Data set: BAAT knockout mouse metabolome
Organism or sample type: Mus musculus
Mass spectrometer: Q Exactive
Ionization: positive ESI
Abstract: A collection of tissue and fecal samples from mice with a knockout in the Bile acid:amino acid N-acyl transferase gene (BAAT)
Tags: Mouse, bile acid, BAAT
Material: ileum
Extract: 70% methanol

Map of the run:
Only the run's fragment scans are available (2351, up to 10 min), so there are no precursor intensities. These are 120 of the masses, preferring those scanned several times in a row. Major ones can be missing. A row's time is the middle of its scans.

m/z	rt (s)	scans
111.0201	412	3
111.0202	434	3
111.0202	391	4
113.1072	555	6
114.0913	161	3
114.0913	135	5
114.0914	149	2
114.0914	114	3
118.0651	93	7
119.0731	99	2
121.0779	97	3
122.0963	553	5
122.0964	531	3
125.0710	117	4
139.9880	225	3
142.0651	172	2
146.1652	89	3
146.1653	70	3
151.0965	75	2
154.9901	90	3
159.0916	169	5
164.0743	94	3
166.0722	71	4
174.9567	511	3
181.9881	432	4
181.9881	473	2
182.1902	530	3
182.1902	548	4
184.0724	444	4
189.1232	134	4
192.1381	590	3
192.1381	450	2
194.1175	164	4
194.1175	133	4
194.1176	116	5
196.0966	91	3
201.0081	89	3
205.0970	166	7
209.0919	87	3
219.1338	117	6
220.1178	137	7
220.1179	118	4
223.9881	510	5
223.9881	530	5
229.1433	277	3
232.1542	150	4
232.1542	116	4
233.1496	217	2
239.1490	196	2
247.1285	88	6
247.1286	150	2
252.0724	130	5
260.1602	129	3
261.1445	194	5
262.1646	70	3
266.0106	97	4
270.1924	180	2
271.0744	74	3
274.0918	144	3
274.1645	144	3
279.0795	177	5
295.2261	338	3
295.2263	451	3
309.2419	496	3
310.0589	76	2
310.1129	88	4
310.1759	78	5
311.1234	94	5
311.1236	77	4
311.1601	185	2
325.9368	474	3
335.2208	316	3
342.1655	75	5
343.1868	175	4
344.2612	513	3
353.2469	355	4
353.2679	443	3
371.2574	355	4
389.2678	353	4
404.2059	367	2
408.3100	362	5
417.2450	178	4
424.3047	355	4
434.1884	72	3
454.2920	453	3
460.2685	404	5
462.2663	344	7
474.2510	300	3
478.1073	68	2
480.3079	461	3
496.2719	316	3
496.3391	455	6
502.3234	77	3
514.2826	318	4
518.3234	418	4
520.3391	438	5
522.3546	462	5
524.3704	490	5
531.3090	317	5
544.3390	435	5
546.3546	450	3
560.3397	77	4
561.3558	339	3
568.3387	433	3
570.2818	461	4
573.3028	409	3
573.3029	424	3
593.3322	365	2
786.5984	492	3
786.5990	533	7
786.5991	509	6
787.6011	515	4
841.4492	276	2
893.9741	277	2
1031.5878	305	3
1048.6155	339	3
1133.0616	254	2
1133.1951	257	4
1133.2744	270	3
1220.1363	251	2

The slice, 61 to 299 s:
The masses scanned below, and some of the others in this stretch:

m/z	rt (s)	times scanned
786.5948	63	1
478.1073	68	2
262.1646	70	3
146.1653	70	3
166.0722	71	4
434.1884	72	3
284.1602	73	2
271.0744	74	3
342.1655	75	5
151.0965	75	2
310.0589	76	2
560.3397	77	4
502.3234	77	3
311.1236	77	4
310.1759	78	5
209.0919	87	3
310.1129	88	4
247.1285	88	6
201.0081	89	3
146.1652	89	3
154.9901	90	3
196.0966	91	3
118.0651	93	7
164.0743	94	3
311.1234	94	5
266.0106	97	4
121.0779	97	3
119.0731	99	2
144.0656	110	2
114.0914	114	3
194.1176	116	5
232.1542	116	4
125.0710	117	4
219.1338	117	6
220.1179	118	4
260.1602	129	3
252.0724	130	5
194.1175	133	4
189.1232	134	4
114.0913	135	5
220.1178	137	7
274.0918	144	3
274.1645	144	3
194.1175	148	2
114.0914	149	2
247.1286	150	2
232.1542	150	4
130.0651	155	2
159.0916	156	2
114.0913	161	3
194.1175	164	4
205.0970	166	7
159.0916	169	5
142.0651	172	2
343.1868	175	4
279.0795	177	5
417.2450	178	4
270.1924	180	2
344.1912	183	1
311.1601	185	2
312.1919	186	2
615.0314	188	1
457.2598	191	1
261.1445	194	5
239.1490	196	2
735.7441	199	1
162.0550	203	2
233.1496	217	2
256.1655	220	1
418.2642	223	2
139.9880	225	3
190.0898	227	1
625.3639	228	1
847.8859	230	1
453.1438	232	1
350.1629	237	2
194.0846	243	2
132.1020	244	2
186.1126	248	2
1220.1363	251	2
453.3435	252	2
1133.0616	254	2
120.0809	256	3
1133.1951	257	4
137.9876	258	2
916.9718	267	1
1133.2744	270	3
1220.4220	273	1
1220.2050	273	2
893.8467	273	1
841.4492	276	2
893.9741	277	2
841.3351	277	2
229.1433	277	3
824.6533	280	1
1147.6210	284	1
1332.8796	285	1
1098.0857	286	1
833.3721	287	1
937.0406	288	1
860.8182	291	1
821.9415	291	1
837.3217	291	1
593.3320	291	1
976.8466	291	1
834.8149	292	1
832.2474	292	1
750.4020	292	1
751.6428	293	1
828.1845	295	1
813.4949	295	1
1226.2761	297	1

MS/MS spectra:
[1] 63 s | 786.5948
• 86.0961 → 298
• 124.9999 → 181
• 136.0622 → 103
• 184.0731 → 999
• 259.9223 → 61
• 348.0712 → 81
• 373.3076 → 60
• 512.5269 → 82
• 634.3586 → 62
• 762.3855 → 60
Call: Low-mass fragments fit 86.0961 C5H12N+. No confident formula. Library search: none.

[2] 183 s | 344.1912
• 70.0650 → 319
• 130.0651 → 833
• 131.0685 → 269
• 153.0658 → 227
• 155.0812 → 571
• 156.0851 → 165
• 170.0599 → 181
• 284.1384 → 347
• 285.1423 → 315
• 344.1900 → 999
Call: C17H23N6O2+; most likely C17H22N6O2 as [M+H]+. No structure assigned. What was isolated is the M+1 isotope of that ion.

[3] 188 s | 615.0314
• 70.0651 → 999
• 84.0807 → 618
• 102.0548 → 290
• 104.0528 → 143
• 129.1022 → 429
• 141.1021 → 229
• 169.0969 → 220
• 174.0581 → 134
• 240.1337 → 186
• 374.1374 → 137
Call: Low-mass fragments fit 169.0969 C8H13N2O2+, 141.1021 C7H13N2O+, 129.1022 C6H13N2O+, 102.0548 C4H8NO2+, 84.0807 C5H10N+, 70.0651 C4H8N+. Commonly read as 84.0807 (lysine or pipecolate immonium), 70.0651 (proline immonium), though other structures fit. No confident formula. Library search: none.

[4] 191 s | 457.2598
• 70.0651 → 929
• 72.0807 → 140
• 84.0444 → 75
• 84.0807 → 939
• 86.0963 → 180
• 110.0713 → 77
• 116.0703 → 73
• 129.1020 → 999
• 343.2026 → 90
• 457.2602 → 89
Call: Low-mass fragments fit 129.1020 C6H13N2O+, 116.0703 C5H10NO2+, 110.0713 C5H8N3+, 86.0963 C5H12N+, 84.0807 C5H10N+, 84.0444 C4H6NO+, 72.0807 C4H10N+, 70.0651 C4H8N+. Commonly read as 86.0963 (leucine or isoleucine immonium), 84.0807 (lysine or pipecolate immonium), 70.0651 (proline immonium), though other structures fit. No confident formula. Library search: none.

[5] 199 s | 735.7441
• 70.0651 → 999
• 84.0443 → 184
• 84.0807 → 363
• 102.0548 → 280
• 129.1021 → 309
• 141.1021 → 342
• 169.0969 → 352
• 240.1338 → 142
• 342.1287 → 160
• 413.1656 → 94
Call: Low-mass fragments fit 169.0969 C8H13N2O2+, 141.1021 C7H13N2O+, 129.1021 C6H13N2O+, 102.0548 C4H8NO2+, 84.0807 C5H10N+, 84.0443 C4H6NO+, 70.0651 C4H8N+. Commonly read as 84.0807 (lysine or pipecolate immonium), 84.0443 (glutamate or glutamine fragment), 70.0651 (proline immonium), though other structures fit. Candidate ion formulas, none certain: C46H95N4O2+ 0.19. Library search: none.

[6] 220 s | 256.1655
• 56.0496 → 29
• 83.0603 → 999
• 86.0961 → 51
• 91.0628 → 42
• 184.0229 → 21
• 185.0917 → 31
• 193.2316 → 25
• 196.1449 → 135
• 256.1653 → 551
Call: Tentative composition C12H22N3O3+. Class: Carboxylic acids and derivatives.
Peaks:
- 256.1653 = C12H22N3O3+ precursor
- 196.1449 = C10H18N3O+ loss of C2H4O2
- 86.0961 = C5H12N+ loss of C7H10N2O3
- 83.0603 = C4H7N2+ loss of C8H15NO3
Chance of each structure for C12H21N3O3 [M+H]+:
- COC(=O)C(CC(C)C)NC(=O)C1CCC(N)=N1 (in silico): 10%
- CCC(C)C(NC(=O)C1CCC(N)=N1)C(=O)OC (in silico): 4%
- none of these: 86%

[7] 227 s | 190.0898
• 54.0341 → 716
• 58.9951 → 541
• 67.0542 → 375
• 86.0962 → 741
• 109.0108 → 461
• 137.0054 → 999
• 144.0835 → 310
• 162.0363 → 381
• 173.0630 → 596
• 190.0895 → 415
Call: Losses from the precursor: NH3 to 173.0630, CH2O2 to 144.0835. Low-mass fragments fit 86.0962 C5H12N+, 67.0542 C5H7+, 54.0341 C3H4N+. Commonly read as 86.0962 (leucine or isoleucine immonium), though other structures fit. No confident formula. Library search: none.

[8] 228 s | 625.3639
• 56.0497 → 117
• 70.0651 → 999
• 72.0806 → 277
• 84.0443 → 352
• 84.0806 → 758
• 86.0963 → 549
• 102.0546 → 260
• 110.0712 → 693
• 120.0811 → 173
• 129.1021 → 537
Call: Low-mass fragments fit 129.1021 C6H13N2O+, 120.0811 C8H10N+, 110.0712 C5H8N3+, 102.0546 C4H8NO2+, 86.0963 C5H12N+, 84.0806 C5H10N+, 84.0443 C4H6NO+, 72.0806 C4H10N+, 70.0651 C4H8N+, 56.0497 C3H6N+. Commonly read as 120.0811 (phenylalanine immonium), 110.0712 (histidine immonium), 86.0963 (leucine or isoleucine immonium), though other structures fit. No confident formula. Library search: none.

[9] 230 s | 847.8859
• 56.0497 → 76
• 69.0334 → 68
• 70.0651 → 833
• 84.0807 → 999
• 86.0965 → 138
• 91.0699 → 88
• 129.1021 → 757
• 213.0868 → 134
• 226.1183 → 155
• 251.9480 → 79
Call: Low-mass fragments fit 129.1021 C6H13N2O+, 86.0965 C5H12N+, 84.0807 C5H10N+, 70.0651 C4H8N+, 69.0334 C4H5O+, 56.0497 C3H6N+. Commonly read as 84.0807 (lysine or pipecolate immonium), 70.0651 (proline immonium), though other structures fit. No confident formula. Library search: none.

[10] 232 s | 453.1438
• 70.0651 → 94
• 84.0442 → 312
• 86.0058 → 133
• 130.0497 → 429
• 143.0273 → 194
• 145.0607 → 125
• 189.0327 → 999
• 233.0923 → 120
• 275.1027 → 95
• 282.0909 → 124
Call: C19H25N4O7S+; most likely C19H24N4O7S as [M+H]+. No structure assigned.
Peaks:
- 282.0909 = C12H16N3O3S+ loss of C7H9NO4
- 233.0923 = C12H13N2O3+
- 145.0607 = C5H9N2O3+
- 143.0273 = C5H7N2OS+
- 130.0497 = C5H8NO3+
- 86.0058 = C3H4NS+
- 84.0442 = C4H6NO+
- 70.0651 = C4H8N+
Chance of each structure for C19H24N4O7S [M+H]+:
- CC(=O)NC(CCC(=O)NC(CSC=Nc1ccccc1)C(=O)NCC(=O)O)C(=O)O (in silico): 18%
- none of these: 82%

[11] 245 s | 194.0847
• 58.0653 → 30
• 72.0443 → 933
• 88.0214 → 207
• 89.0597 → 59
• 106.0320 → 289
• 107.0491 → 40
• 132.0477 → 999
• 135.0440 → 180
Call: C7H16NO3S+; most likely C7H15NO3S as [M+H]+. No structure assigned.
Peaks:
- 132.0477 = C5H10NOS+ loss of C2H6O2
- 107.0491 = C7H7O+
- 106.0320 = C3H8NOS+ loss of C4H8O2
- 89.0597 = C4H9O2+ loss of C3H7NOS
- 88.0214 = C3H6NS+ loss of C4H10O3
- 72.0443 = C3H6NO+ loss of C4H10O2S
Chance of each structure for C7H15NO3S [M+H]+:
- CN(C)C(=S)OCCOCCO (in silico): 10%
- CC(OCCO)SC(=O)N(C)C (in silico): 3%
- none of these: 87%

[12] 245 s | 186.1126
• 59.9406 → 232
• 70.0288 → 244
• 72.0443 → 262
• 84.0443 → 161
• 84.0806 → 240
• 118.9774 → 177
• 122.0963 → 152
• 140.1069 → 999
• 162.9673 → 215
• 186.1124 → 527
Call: Ion formula C9H16NO3+; adduct and structure open.
Peaks:
- 186.1124 = C9H16NO3+ precursor
- 140.1069 = C8H14NO+ loss of CH2O2
- 122.0963 = C8H12N+ loss of CH2O2 + H2O
- 84.0806 = C5H10N+ loss of C4H6O3
- 84.0443 = C4H6NO+ loss of C5H10O2
- 72.0443 = C3H6NO+ loss of C6H10O2
- 70.0288 = C3H4NO+ loss of C6H12O2

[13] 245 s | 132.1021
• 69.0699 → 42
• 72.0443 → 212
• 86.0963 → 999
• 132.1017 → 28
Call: Ion formula C6H14NO2+; adduct and structure open. Class: Carboxylic acids and derivatives. Possibly formed in the source.
Peaks:
- 132.1017 = C6H14NO2+ precursor
- 86.0963 = C5H12N+ loss of CH2O2
- 72.0443 = C3H6NO+ loss of C3H8O
- 69.0699 = C5H9+ loss of CH5NO2

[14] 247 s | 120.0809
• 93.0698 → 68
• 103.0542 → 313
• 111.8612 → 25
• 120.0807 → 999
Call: Ion formula C8H10N+; adduct and structure open. Possibly formed in the source.
Peaks:
- 120.0807 = C8H10N+ precursor
- 103.0542 = C8H7+ loss of NH3
- 93.0698 = C7H9+ loss of HCN

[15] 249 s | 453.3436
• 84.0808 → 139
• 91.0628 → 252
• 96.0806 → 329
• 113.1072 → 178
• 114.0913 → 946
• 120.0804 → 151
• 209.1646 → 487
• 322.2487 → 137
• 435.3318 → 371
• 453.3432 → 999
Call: Ion formula C24H45N4O4+; adduct and structure open.
Peaks:
- 453.3432 = C24H45N4O4+ precursor
- 435.3318 = C24H43N4O3+ loss of H2O
- 322.2487 = C18H32N3O2+ loss of C6H13NO2
- 209.1646 = C12H21N2O+
- 120.0804 = C8H10N+
- 114.0913 = C6H12NO+
- 113.1072 = C6H13N2+
- 96.0806 = C6H10N+
- 84.0808 = C5H10N+

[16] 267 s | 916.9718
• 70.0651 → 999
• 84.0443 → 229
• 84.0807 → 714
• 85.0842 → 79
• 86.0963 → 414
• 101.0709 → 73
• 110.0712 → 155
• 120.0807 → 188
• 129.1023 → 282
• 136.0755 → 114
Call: Low-mass fragments fit 136.0755 C8H10NO+, 129.1023 C6H13N2O+, 120.0807 C8H10N+, 110.0712 C5H8N3+, 101.0709 C4H9N2O+, 86.0963 C5H12N+, 84.0807 C5H10N+, 84.0443 C4H6NO+, 70.0651 C4H8N+. Commonly read as 120.0807 (phenylalanine immonium), 110.0712 (histidine immonium), 86.0963 (leucine or isoleucine immonium), though other structures fit. No confident formula. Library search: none.

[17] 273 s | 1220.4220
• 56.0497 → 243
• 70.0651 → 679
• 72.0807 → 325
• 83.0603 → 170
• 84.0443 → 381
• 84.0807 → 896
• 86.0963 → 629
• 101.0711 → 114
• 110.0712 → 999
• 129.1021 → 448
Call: Low-mass fragments fit 129.1021 C6H13N2O+, 110.0712 C5H8N3+, 101.0711 C4H9N2O+, 86.0963 C5H12N+, 84.0807 C5H10N+, 84.0443 C4H6NO+, 83.0603 C4H7N2+, 72.0807 C4H10N+, 70.0651 C4H8N+, 56.0497 C3H6N+. Commonly read as 110.0712 (histidine immonium), 86.0963 (leucine or isoleucine immonium), 84.0807 (lysine or pipecolate immonium), though other structures fit. No confident formula. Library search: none.

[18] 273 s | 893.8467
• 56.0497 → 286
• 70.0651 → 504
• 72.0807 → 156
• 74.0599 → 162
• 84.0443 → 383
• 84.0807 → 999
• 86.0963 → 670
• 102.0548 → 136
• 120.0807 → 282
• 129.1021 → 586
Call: Low-mass fragments fit 129.1021 C6H13N2O+, 120.0807 C8H10N+, 102.0548 C4H8NO2+, 86.0963 C5H12N+, 84.0807 C5H10N+, 84.0443 C4H6NO+, 74.0599 C3H8NO+, 72.0807 C4H10N+, 70.0651 C4H8N+, 56.0497 C3H6N+. Commonly read as 120.0807 (phenylalanine immonium), 86.0963 (leucine or isoleucine immonium), 84.0807 (lysine or pipecolate immonium), though other structures fit. No confident formula. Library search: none.

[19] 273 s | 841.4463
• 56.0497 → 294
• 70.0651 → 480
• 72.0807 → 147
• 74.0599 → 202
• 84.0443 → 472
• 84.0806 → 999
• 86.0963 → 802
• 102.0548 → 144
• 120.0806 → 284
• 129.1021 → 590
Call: Low-mass fragments fit 129.1021 C6H13N2O+, 120.0806 C8H10N+, 102.0548 C4H8NO2+, 86.0963 C5H12N+, 84.0806 C5H10N+, 84.0443 C4H6NO+, 74.0599 C3H8NO+, 72.0807 C4H10N+, 70.0651 C4H8N+, 56.0497 C3H6N+. Commonly read as 120.0806 (phenylalanine immonium), 86.0963 (leucine or isoleucine immonium), 84.0806 (lysine or pipecolate immonium), though other structures fit. No confident formula. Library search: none.

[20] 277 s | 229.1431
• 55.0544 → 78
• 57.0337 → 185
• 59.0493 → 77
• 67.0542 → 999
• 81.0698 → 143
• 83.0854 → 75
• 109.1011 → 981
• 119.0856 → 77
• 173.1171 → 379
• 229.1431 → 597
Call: C12H21O4+; most likely C12H20O4 as [M+H]+. No structure assigned.
Peaks:
- 229.1431 = C12H21O4+ precursor
- 173.1171 = C9H17O3+ loss of C3H4O
- 119.0856 = C9H11+
- 109.1011 = C8H13+ loss of C4H8O4
- 83.0854 = C6H11+ loss of C6H10O4
- 81.0698 = C6H9+ loss of C6H12O4
- 67.0542 = C5H7+ loss of C7H14O4
- 59.0493 = C3H7O+ loss of C9H14O3
- 57.0337 = C3H5O+ loss of C9H16O3
- 55.0544 = C4H7+ loss of C8H14O4

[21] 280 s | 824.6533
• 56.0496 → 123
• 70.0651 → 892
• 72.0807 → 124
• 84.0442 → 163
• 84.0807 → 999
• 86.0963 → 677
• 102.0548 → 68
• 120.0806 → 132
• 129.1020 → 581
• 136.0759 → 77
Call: Low-mass fragments fit 136.0759 C8H10NO+, 129.1020 C6H13N2O+, 120.0806 C8H10N+, 102.0548 C4H8NO2+, 86.0963 C5H12N+, 84.0807 C5H10N+, 84.0442 C4H6NO+, 72.0807 C4H10N+, 70.0651 C4H8N+, 56.0496 C3H6N+. Commonly read as 86.0963 (leucine or isoleucine immonium), 84.0807 (lysine or pipecolate immonium), 84.0442 (glutamate or glutamine fragment), though other structures fit. No confident formula. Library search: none.

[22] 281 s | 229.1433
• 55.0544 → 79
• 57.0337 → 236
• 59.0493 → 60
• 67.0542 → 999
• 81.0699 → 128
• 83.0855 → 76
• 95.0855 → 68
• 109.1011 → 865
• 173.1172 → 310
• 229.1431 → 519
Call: C12H21O4+; most likely C12H20O4 as [M+H]+. No structure assigned.
Peaks:
- 229.1431 = C12H21O4+ precursor
- 173.1172 = C9H17O3+ loss of C3H4O
- 109.1011 = C8H13+ loss of C4H8O4
- 95.0855 = C7H11+ loss of C5H10O4
- 83.0855 = C6H11+ loss of C6H10O4
- 81.0699 = C6H9+ loss of C6H12O4
- 67.0542 = C5H7+ loss of C7H14O4
- 59.0493 = C3H7O+ loss of C9H14O3
- 57.0337 = C3H5O+ loss of C9H16O3
- 55.0544 = C4H7+ loss of C8H14O4

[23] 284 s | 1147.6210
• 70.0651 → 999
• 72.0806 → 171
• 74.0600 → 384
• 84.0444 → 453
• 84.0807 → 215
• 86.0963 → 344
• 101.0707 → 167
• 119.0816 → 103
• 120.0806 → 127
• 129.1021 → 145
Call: Low-mass fragments fit 129.1021 C6H13N2O+, 120.0806 C8H10N+, 119.0816 C4H11N2O2+, 101.0707 C4H9N2O+, 86.0963 C5H12N+, 84.0807 C5H10N+, 84.0444 C4H6NO+, 74.0600 C3H8NO+, 72.0806 C4H10N+, 70.0651 C4H8N+. Commonly read as 86.0963 (leucine or isoleucine immonium), 84.0807 (lysine or pipecolate immonium), 84.0444 (glutamate or glutamine fragment), though other structures fit. No confident formula. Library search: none.

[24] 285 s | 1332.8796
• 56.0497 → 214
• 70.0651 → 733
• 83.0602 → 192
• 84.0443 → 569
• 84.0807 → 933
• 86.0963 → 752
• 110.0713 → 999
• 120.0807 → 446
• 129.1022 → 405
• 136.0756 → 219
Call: Low-mass fragments fit 136.0756 C8H10NO+, 129.1022 C6H13N2O+, 120.0807 C8H10N+, 110.0713 C5H8N3+, 86.0963 C5H12N+, 84.0807 C5H10N+, 84.0443 C4H6NO+, 83.0602 C4H7N2+, 70.0651 C4H8N+, 56.0497 C3H6N+. Commonly read as 136.0756 (tyrosine immonium), 120.0807 (phenylalanine immonium), 110.0713 (histidine immonium), though other structures fit. No confident formula. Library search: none.

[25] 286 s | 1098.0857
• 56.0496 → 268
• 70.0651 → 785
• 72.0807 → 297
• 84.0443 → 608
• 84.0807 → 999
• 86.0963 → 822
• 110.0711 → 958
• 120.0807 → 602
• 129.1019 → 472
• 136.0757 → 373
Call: Low-mass fragments fit 136.0757 C8H10NO+, 129.1019 C6H13N2O+, 120.0807 C8H10N+, 110.0711 C5H8N3+, 86.0963 C5H12N+, 84.0807 C5H10N+, 84.0443 C4H6NO+, 72.0807 C4H10N+, 70.0651 C4H8N+, 56.0496 C3H6N+. Commonly read as 136.0757 (tyrosine immonium), 120.0807 (phenylalanine immonium), 110.0711 (histidine immonium), though other structures fit. No confident formula. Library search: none.

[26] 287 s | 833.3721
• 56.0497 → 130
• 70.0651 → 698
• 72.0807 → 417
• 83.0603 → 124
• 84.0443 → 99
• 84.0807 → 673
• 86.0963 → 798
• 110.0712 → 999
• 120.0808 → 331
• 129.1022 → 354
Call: Low-mass fragments fit 129.1022 C6H13N2O+, 120.0808 C8H10N+, 110.0712 C5H8N3+, 86.0963 C5H12N+, 84.0807 C5H10N+, 84.0443 C4H6NO+, 83.0603 C4H7N2+, 72.0807 C4H10N+, 70.0651 C4H8N+, 56.0497 C3H6N+. Commonly read as 120.0808 (phenylalanine immonium), 110.0712 (histidine immonium), 86.0963 (leucine or isoleucine immonium), though other structures fit. No confident formula. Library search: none.

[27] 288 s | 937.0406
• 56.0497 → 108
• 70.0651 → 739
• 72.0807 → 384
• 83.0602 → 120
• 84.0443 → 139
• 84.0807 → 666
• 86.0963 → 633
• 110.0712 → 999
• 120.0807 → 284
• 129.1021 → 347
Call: Low-mass fragments fit 129.1021 C6H13N2O+, 120.0807 C8H10N+, 110.0712 C5H8N3+, 86.0963 C5H12N+, 84.0807 C5H10N+, 84.0443 C4H6NO+, 83.0602 C4H7N2+, 72.0807 C4H10N+, 70.0651 C4H8N+, 56.0497 C3H6N+. Commonly read as 120.0807 (phenylalanine immonium), 110.0712 (histidine immonium), 86.0963 (leucine or isoleucine immonium), though other structures fit. No confident formula. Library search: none.

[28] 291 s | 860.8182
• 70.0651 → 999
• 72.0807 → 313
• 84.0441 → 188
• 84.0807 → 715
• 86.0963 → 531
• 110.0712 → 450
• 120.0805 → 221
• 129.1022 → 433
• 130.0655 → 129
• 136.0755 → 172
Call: Low-mass fragments fit 136.0755 C8H10NO+, 130.0655 C9H8N+, 129.1022 C6H13N2O+, 120.0805 C8H10N+, 110.0712 C5H8N3+, 86.0963 C5H12N+, 84.0807 C5H10N+, 84.0441 C4H6NO+, 72.0807 C4H10N+, 70.0651 C4H8N+. Commonly read as 136.0755 (tyrosine immonium), 120.0805 (phenylalanine immonium), 110.0712 (histidine immonium), though other structures fit. No confident formula. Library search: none.

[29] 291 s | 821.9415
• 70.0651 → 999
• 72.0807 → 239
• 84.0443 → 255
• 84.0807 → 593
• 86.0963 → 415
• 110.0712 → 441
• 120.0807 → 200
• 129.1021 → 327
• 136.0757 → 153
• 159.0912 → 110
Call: Low-mass fragments fit 159.0912 C10H11N2+, 136.0757 C8H10NO+, 129.1021 C6H13N2O+, 120.0807 C8H10N+, 110.0712 C5H8N3+, 86.0963 C5H12N+, 84.0807 C5H10N+, 84.0443 C4H6NO+, 72.0807 C4H10N+, 70.0651 C4H8N+. Commonly read as 136.0757 (tyrosine immonium), 120.0807 (phenylalanine immonium), 110.0712 (histidine immonium), though other structures fit. No confident formula. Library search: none.

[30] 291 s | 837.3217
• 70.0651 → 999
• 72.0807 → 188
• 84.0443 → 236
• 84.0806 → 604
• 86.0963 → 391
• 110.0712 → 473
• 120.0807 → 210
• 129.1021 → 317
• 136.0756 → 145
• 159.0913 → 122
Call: Low-mass fragments fit 159.0913 C10H11N2+, 136.0756 C8H10NO+, 129.1021 C6H13N2O+, 120.0807 C8H10N+, 110.0712 C5H8N3+, 86.0963 C5H12N+, 84.0806 C5H10N+, 84.0443 C4H6NO+, 72.0807 C4H10N+, 70.0651 C4H8N+. Commonly read as 120.0807 (phenylalanine immonium), 110.0712 (histidine immonium), 86.0963 (leucine or isoleucine immonium), though other structures fit. No confident formula. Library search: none.

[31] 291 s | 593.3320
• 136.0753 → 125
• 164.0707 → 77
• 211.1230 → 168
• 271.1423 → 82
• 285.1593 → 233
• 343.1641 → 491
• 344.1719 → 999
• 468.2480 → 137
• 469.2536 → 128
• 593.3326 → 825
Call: C33H45N4O6+; most likely C33H44N4O6 as [M+H]+. No structure assigned. Class: Tetrapyrroles and derivatives.
Peaks:
- 593.3326 = C33H45N4O6+ precursor
- 468.2480 = C26H34N3O5+ loss of C7H11NO
- 344.1719 = C19H24N2O4+•
- 343.1641 = C19H23N2O4+
- 285.1593 = C17H21N2O2+
- 211.1230 = C14H15N2+
- 164.0707 = C9H10NO2+
- 136.0753 = C8H10NO+
Chance of each structure for C33H44N4O6 [M+H]+:
- CCC1=C(C)C(CC2=NC(=Cc3[nH]c(CC4NC(=O)C(C)C4CC)c(C)c3CCC(=O)O)C(CCC(=O)O)=C2C)NC1=O (in silico): 17%
- none of these: 83%

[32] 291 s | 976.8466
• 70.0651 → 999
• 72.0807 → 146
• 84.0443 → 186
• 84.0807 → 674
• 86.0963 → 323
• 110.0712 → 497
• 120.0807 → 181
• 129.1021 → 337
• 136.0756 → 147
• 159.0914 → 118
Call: Low-mass fragments fit 159.0914 C10H11N2+, 136.0756 C8H10NO+, 129.1021 C6H13N2O+, 120.0807 C8H10N+, 110.0712 C5H8N3+, 86.0963 C5H12N+, 84.0807 C5H10N+, 84.0443 C4H6NO+, 72.0807 C4H10N+, 70.0651 C4H8N+. Commonly read as 120.0807 (phenylalanine immonium), 110.0712 (histidine immonium), 86.0963 (leucine or isoleucine immonium), though other structures fit. No confident formula. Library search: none.

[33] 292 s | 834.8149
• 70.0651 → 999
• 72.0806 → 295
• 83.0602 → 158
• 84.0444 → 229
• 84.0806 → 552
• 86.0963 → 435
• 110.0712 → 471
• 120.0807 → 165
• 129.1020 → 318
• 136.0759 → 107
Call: Low-mass fragments fit 136.0759 C8H10NO+, 129.1020 C6H13N2O+, 120.0807 C8H10N+, 110.0712 C5H8N3+, 86.0963 C5H12N+, 84.0806 C5H10N+, 84.0444 C4H6NO+, 83.0602 C4H7N2+, 72.0806 C4H10N+, 70.0651 C4H8N+. Commonly read as 120.0807 (phenylalanine immonium), 110.0712 (histidine immonium), 86.0963 (leucine or isoleucine immonium), though other structures fit. No confident formula. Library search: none.

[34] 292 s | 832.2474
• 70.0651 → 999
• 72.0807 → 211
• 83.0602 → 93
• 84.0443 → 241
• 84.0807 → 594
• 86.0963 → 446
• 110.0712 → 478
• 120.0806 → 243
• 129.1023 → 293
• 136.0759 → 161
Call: Low-mass fragments fit 136.0759 C8H10NO+, 129.1023 C6H13N2O+, 120.0806 C8H10N+, 110.0712 C5H8N3+, 86.0963 C5H12N+, 84.0807 C5H10N+, 84.0443 C4H6NO+, 83.0602 C4H7N2+, 72.0807 C4H10N+, 70.0651 C4H8N+. Commonly read as 136.0759 (tyrosine immonium), 120.0806 (phenylalanine immonium), 110.0712 (histidine immonium), though other structures fit. No confident formula. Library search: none.

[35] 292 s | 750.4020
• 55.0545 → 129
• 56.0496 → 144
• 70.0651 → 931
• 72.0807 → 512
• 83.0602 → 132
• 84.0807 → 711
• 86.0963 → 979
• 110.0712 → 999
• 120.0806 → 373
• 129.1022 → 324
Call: Low-mass fragments fit 129.1022 C6H13N2O+, 120.0806 C8H10N+, 110.0712 C5H8N3+, 86.0963 C5H12N+, 84.0807 C5H10N+, 83.0602 C4H7N2+, 72.0807 C4H10N+, 70.0651 C4H8N+, 56.0496 C3H6N+, 55.0545 C4H7+. Commonly read as 120.0806 (phenylalanine immonium), 110.0712 (histidine immonium), 86.0963 (leucine or isoleucine immonium), though other structures fit. Candidate ion formulas, none certain: C34H60N3O15+ 0.22. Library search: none.

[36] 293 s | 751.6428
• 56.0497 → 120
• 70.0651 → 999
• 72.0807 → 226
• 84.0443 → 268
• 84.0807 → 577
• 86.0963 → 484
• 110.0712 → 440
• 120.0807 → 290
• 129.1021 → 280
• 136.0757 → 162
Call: Low-mass fragments fit 136.0757 C8H10NO+, 129.1021 C6H13N2O+, 120.0807 C8H10N+, 110.0712 C5H8N3+, 86.0963 C5H12N+, 84.0807 C5H10N+, 84.0443 C4H6NO+, 72.0807 C4H10N+, 70.0651 C4H8N+, 56.0497 C3H6N+. Commonly read as 136.0757 (tyrosine immonium), 120.0807 (phenylalanine immonium), 110.0712 (histidine immonium), though other structures fit. No confident formula. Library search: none.

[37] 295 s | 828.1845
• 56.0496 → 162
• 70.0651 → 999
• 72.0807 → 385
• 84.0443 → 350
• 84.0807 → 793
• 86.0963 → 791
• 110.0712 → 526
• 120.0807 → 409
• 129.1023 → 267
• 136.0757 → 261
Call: Low-mass fragments fit 136.0757 C8H10NO+, 129.1023 C6H13N2O+, 120.0807 C8H10N+, 110.0712 C5H8N3+, 86.0963 C5H12N+, 84.0807 C5H10N+, 84.0443 C4H6NO+, 72.0807 C4H10N+, 70.0651 C4H8N+, 56.0496 C3H6N+. Commonly read as 136.0757 (tyrosine immonium), 120.0807 (phenylalanine immonium), 110.0712 (histidine immonium), though other structures fit. No confident formula. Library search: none.

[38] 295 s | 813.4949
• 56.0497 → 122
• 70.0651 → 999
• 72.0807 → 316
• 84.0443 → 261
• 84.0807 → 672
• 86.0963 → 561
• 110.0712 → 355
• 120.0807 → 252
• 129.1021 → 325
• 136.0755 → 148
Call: Low-mass fragments fit 136.0755 C8H10NO+, 129.1021 C6H13N2O+, 120.0807 C8H10N+, 110.0712 C5H8N3+, 86.0963 C5H12N+, 84.0807 C5H10N+, 84.0443 C4H6NO+, 72.0807 C4H10N+, 70.0651 C4H8N+, 56.0497 C3H6N+. Commonly read as 120.0807 (phenylalanine immonium), 110.0712 (histidine immonium), 84.0807 (lysine or pipecolate immonium), though other structures fit. No confident formula. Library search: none.

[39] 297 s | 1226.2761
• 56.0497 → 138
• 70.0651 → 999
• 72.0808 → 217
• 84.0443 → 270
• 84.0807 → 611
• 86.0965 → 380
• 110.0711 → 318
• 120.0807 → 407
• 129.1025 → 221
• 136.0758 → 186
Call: Low-mass fragments fit 136.0758 C8H10NO+, 129.1025 C6H13N2O+, 120.0807 C8H10N+, 110.0711 C5H8N3+, 86.0965 C5H12N+, 84.0807 C5H10N+, 84.0443 C4H6NO+, 72.0808 C4H10N+, 70.0651 C4H8N+, 56.0497 C3H6N+. Commonly read as 136.0758 (tyrosine immonium), 120.0807 (phenylalanine immonium), 110.0711 (histidine immonium), though other structures fit. No confident formula. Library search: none.

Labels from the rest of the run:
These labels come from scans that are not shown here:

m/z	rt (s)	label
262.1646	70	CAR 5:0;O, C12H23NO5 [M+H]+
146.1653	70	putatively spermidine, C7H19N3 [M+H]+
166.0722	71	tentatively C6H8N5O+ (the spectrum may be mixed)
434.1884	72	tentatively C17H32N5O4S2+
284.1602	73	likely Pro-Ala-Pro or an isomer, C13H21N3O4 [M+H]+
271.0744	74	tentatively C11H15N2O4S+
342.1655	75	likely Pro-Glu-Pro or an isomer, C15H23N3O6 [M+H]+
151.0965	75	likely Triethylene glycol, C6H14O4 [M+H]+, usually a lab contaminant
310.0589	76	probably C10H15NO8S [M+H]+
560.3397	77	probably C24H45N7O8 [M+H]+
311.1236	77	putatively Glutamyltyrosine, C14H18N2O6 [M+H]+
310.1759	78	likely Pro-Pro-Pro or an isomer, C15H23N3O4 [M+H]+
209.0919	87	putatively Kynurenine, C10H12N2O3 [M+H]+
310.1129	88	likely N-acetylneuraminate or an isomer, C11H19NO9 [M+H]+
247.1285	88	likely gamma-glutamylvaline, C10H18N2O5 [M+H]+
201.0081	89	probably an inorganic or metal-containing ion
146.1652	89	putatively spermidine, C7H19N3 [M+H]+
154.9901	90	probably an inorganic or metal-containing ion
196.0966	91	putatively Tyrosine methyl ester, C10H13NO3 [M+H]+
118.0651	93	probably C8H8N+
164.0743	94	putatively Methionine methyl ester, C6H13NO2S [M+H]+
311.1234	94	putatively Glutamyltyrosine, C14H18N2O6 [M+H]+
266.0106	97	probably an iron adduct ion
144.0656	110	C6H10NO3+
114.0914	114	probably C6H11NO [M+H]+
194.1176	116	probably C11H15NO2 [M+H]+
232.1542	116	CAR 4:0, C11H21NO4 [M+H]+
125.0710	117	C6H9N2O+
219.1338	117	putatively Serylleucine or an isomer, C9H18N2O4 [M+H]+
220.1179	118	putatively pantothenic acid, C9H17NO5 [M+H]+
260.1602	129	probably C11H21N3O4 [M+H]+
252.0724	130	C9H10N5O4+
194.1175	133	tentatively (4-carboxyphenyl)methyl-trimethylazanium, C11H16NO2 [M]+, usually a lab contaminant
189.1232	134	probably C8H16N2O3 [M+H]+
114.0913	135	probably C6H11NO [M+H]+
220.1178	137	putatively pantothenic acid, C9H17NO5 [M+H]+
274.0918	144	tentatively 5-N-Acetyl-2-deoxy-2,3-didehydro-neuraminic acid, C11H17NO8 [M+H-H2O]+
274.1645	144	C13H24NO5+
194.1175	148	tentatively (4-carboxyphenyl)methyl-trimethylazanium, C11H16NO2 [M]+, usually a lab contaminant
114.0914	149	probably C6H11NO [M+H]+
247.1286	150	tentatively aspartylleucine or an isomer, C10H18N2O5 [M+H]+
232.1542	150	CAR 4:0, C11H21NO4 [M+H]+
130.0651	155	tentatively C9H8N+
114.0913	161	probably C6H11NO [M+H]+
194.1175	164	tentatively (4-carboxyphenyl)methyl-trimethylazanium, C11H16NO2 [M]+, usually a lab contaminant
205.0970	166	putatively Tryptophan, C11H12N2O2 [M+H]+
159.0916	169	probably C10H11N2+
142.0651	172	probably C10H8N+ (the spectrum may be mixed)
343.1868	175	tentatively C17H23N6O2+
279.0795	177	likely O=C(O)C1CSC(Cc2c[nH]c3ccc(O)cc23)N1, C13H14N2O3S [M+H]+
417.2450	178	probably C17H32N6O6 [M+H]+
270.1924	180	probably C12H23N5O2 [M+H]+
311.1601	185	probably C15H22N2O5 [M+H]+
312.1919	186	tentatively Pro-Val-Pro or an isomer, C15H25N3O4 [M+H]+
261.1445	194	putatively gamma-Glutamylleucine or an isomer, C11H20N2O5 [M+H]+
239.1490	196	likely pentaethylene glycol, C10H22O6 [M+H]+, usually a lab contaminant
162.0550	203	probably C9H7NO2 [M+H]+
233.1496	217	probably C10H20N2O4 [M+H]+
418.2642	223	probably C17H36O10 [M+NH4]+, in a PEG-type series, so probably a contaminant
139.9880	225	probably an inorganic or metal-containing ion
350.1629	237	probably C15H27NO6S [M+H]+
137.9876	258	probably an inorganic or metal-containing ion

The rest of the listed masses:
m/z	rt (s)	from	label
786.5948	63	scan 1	unknown
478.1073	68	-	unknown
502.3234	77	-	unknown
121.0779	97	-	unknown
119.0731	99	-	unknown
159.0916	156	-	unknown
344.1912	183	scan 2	perhaps an isotope peak of C17H23N6O2+
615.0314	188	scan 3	unknown
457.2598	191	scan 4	unknown
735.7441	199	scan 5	unknown
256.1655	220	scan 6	tentatively C12H22N3O3+
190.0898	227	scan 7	unknown
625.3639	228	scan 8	unknown
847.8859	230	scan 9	unknown
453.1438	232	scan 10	probably C19H24N4O7S [M+H]+
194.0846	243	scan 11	probably C7H15NO3S [M+H]+
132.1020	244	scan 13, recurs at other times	C6H14NO2+ (perhaps background, or a peak's tail)
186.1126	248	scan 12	C9H16NO3+
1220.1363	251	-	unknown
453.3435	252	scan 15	C24H45N4O4+
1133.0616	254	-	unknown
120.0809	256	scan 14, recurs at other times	C8H10N+ (perhaps background, or a peak's tail)
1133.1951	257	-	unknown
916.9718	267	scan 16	unknown
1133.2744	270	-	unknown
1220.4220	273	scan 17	unknown
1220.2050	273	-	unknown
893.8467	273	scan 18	unknown
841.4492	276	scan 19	unknown
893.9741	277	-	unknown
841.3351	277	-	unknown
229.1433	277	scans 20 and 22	probably C12H20O4 [M+H]+
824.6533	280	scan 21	unknown
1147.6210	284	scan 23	unknown
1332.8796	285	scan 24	unknown
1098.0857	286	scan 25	unknown
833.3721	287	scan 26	unknown
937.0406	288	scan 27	unknown
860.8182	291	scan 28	unknown
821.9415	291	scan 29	unknown
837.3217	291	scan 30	unknown
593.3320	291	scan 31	probably C33H44N4O6 [M+H]+
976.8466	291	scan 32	unknown
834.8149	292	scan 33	unknown
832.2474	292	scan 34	unknown
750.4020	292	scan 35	unknown
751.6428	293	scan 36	unknown
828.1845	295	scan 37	unknown
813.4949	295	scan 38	unknown
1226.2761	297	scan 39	unknown